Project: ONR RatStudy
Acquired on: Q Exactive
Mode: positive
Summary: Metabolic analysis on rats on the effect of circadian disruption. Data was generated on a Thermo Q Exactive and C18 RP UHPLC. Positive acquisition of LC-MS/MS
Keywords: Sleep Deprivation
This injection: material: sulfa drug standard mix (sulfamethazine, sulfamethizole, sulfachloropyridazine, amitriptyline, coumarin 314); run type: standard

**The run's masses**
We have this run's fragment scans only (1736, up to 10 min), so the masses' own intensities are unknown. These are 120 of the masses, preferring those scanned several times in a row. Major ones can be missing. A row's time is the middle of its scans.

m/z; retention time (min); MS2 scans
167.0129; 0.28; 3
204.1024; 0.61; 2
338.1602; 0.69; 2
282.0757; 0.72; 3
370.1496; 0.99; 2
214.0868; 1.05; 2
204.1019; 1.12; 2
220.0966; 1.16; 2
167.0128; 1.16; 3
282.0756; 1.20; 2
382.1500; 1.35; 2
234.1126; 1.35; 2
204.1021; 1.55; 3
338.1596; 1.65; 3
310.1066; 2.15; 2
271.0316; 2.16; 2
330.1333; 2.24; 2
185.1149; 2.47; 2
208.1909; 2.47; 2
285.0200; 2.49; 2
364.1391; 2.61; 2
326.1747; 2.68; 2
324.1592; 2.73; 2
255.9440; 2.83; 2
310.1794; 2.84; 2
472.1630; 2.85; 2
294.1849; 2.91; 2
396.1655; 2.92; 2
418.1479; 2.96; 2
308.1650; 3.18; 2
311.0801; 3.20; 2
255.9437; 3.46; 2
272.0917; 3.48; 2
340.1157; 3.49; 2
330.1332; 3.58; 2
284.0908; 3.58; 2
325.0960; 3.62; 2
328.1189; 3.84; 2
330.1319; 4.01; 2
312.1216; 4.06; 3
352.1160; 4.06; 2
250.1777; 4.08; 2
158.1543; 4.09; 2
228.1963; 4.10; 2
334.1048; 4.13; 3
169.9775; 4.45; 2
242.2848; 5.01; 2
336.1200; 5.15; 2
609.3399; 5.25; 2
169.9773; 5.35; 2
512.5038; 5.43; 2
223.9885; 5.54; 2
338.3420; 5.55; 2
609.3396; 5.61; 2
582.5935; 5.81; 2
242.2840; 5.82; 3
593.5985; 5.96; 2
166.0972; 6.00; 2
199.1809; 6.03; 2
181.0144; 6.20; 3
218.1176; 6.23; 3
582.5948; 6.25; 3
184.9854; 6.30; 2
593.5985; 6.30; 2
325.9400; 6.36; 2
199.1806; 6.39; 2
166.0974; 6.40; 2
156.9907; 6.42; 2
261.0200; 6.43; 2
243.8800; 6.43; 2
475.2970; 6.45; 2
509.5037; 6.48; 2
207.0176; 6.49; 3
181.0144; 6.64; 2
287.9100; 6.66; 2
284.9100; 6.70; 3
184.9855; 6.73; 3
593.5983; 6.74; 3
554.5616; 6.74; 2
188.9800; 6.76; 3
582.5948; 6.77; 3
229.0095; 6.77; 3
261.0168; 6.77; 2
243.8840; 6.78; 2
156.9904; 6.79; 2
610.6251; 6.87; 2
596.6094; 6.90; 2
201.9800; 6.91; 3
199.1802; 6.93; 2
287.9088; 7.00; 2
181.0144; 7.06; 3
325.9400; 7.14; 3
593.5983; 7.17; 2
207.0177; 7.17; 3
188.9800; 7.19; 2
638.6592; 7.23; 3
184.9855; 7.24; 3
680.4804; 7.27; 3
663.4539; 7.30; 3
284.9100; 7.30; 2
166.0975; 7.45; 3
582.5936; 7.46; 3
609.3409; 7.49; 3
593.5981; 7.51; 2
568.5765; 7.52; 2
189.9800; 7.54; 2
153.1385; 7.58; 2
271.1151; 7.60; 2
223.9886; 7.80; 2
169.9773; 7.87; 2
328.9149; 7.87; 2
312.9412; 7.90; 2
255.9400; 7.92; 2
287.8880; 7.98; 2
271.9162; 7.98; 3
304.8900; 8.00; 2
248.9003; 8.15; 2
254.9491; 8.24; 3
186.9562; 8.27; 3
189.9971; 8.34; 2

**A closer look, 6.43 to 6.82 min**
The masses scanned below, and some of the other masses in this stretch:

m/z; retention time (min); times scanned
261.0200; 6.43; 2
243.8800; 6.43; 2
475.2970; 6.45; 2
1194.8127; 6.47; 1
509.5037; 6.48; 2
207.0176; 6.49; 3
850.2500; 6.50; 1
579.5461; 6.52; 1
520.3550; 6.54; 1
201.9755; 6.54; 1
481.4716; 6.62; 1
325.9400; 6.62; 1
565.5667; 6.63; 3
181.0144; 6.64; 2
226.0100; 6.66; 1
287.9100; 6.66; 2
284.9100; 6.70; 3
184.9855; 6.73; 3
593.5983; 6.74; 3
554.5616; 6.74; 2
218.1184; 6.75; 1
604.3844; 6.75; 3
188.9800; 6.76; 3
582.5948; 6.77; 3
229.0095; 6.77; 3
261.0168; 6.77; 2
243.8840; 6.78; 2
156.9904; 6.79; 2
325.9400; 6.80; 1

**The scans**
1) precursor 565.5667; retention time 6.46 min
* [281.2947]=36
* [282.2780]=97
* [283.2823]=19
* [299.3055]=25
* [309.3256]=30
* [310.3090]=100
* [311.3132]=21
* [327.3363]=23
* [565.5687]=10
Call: Likely N-[2-(hexadecanoylamino)ethyl]octadecanamide, CCCCCCCCCCCCCCCCCC(=O)NCCNC(=O)CCCCCCCCCCCCCCC or a close isomer (C36H72N2O2, [M+H]+). Likely class: Fatty Acyls.
Annotated peaks:
  565.5687 = precursor
  327.3363 = C20H43N2O+
  310.3090 = C20H40NO+
  309.3256 = C20H41N2+
  299.3055 = C18H39N2O+
  282.2780 = C18H36NO+
  281.2947 = C18H37N2+

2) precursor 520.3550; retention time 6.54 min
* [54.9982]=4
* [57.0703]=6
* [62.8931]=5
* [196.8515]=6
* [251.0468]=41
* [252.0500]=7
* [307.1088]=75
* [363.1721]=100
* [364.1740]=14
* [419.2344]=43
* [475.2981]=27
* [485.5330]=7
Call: Tentatively bis(2,4-ditert-butylphenyl) ethyl phosphate, CCOP(=O)(Oc1ccc(C(C)(C)C)cc1C(C)(C)C)Oc1ccc(C(C)(C)C)cc1C(C)(C)C (C30H47O4P, [M+NH4]+).
Annotated peaks:
  475.2981 = C28H44O4P+ loss of C2H7N
  419.2344 = C24H36O4P+
  363.1721 = C20H28O4P+
  307.1088 = C16H20O4P+
  251.0468 = C12H12O4P+
  57.0703 = C4H9+
Possible structures for C30H47O4P [M+NH4]+ (probability):
  bis(2,4-ditert-butylphenyl) ethyl phosphate, CCOP(=O)(Oc1ccc(C(C)(C)C)cc1C(C)(C)C)Oc1ccc(C(C)(C)C)cc1C(C)(C)C: 0.65
  something else: 0.35

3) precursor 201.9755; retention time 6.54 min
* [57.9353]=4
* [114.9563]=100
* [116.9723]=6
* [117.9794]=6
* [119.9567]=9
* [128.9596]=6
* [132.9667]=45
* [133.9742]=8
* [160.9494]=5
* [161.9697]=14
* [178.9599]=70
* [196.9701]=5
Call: Likely inorganic or metal-containing ion.

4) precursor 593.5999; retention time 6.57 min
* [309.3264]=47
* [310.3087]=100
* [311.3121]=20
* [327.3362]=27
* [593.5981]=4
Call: Likely CCCCCCCCCCCCCCCCCC(=O)NCCNC(=O)CCCCCCCCCCCCCCCCC or a close isomer (C38H76N2O2, [M+H]+). Likely class: Fatty Acyls.
Annotated peaks:
  593.5981 = precursor
  327.3362 = C20H43N2O+
  310.3087 = C20H40NO+
  309.3264 = C20H41N2+

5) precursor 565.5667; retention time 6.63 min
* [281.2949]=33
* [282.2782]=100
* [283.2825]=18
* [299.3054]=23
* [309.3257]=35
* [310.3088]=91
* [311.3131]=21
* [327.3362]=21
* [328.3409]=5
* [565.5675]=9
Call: Likely N-[2-(hexadecanoylamino)ethyl]octadecanamide, CCCCCCCCCCCCCCCCCC(=O)NCCNC(=O)CCCCCCCCCCCCCCC or a close isomer (C36H72N2O2, [M+H]+). Likely class: Fatty Acyls.
Annotated peaks:
  565.5675 = precursor
  327.3362 = C20H43N2O+
  310.3088 = C20H40NO+
  309.3257 = C20H41N2+
  299.3054 = C18H39N2O+
  282.2782 = C18H36NO+
  281.2949 = C18H37N2+

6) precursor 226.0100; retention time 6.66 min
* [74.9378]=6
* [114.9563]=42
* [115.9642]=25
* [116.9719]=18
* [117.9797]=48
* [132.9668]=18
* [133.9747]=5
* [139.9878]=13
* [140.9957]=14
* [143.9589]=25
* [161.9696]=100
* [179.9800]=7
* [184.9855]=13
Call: Likely inorganic or metal-containing ion.

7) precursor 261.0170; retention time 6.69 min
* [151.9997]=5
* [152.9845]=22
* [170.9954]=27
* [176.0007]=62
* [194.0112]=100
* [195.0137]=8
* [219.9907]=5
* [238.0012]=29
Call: Ranked ion formulas (unconfirmed): C8H9N2O6S+ 0.44. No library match.

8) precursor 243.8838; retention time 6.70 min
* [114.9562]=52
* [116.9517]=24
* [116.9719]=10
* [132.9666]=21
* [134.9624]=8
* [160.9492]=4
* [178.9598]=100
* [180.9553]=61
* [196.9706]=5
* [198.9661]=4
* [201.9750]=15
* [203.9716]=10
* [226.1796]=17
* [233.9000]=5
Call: Likely inorganic or metal-containing ion.

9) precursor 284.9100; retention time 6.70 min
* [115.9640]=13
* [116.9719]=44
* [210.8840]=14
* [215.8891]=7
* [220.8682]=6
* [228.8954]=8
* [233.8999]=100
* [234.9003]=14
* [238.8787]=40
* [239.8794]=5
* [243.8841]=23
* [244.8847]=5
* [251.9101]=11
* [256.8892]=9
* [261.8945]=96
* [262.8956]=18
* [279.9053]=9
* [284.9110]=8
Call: Likely inorganic or metal-containing ion.

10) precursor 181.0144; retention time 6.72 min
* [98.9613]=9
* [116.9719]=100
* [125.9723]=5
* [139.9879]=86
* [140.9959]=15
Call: Likely inorganic or metal-containing ion.

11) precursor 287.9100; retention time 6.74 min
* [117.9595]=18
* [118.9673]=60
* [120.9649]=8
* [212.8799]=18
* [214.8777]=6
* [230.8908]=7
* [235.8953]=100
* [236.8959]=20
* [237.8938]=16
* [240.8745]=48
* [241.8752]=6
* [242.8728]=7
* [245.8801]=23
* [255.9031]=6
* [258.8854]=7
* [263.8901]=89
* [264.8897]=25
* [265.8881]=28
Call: Likely inorganic or metal-containing ion.

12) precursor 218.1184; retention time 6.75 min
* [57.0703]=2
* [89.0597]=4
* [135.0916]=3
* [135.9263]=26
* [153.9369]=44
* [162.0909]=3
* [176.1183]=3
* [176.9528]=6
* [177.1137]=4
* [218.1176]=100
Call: By mass alone: 57.0703 C4H9+. No formula scored well. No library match.

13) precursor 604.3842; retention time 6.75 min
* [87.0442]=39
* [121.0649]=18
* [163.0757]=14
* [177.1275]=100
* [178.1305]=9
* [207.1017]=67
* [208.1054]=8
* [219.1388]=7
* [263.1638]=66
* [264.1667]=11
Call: Likely Cc1cc(CCC(=O)OCCOCCOCCOC(=O)CCc2cc(C)c(O)c(C(C)(C)C)c2)cc(C(C)(C)C)c1O (C34H50O8, [M+NH4]+).
Annotated peaks:
  263.1638 = C16H23O3+
  219.1388 = C14H19O2+
  207.1017 = C12H15O3+
  177.1275 = C12H17O+
  163.0757 = C10H11O2+
  121.0649 = C8H9O+
  87.0442 = C4H7O2+
Possible structures for C34H50O8 [M+NH4]+ (probability):
  Cc1cc(CCC(=O)OCCOCCOCCOC(=O)CCc2cc(C)c(O)c(C(C)(C)C)c2)cc(C(C)(C)C)c1O: 0.85
  something else: 0.15

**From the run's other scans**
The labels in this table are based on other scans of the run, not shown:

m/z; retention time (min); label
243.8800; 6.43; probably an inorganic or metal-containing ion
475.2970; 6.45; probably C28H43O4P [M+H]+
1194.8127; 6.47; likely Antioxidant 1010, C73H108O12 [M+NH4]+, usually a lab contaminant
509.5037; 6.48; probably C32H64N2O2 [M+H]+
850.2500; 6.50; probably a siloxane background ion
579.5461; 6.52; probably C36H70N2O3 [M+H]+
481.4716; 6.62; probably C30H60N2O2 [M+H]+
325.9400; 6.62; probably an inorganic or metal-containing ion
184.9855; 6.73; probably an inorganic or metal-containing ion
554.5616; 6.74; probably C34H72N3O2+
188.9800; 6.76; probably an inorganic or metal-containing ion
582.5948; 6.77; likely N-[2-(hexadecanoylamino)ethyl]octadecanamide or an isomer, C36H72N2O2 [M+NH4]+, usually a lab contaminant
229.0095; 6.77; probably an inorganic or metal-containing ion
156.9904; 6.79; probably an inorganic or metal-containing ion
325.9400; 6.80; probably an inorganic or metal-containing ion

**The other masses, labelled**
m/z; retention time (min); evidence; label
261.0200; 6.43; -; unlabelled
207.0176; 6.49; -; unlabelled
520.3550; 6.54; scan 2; tentatively bis(2,4-ditert-butylphenyl) ethyl phosphate, C30H47O4P [M+NH4]+, usually a lab contaminant
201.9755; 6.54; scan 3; probably an inorganic or metal-containing ion
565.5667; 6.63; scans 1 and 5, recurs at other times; likely N-[2-(hexadecanoylamino)ethyl]octadecanamide or an isomer, C36H72N2O2 [M+H]+, usually a lab contaminant (perhaps background, or a peak's tail)
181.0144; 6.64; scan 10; probably an inorganic or metal-containing ion
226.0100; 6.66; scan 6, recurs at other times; probably an inorganic or metal-containing ion (perhaps background, or a peak's tail)
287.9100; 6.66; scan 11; probably an inorganic or metal-containing ion
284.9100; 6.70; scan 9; probably an inorganic or metal-containing ion
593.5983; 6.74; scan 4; likely CCCCCCCCCCCCCCCCCC(=O)NCCNC(=O)CCCCCCCCCCCCCCCCC or an isomer, C38H76N2O2 [M+H]+, usually a lab contaminant
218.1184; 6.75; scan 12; unlabelled
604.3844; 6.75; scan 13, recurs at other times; likely Cc1cc(CCC(=O)OCCOCCOCCOC(=O)CCc2cc(C)c(O)c(C(C)(C)C)c2)cc(C(C)(C)C)c1O, C34H50O8 [M+NH4]+, usually a lab contaminant (perhaps background, or a peak's tail)
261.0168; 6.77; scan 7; unlabelled
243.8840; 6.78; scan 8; probably an inorganic or metal-containing ion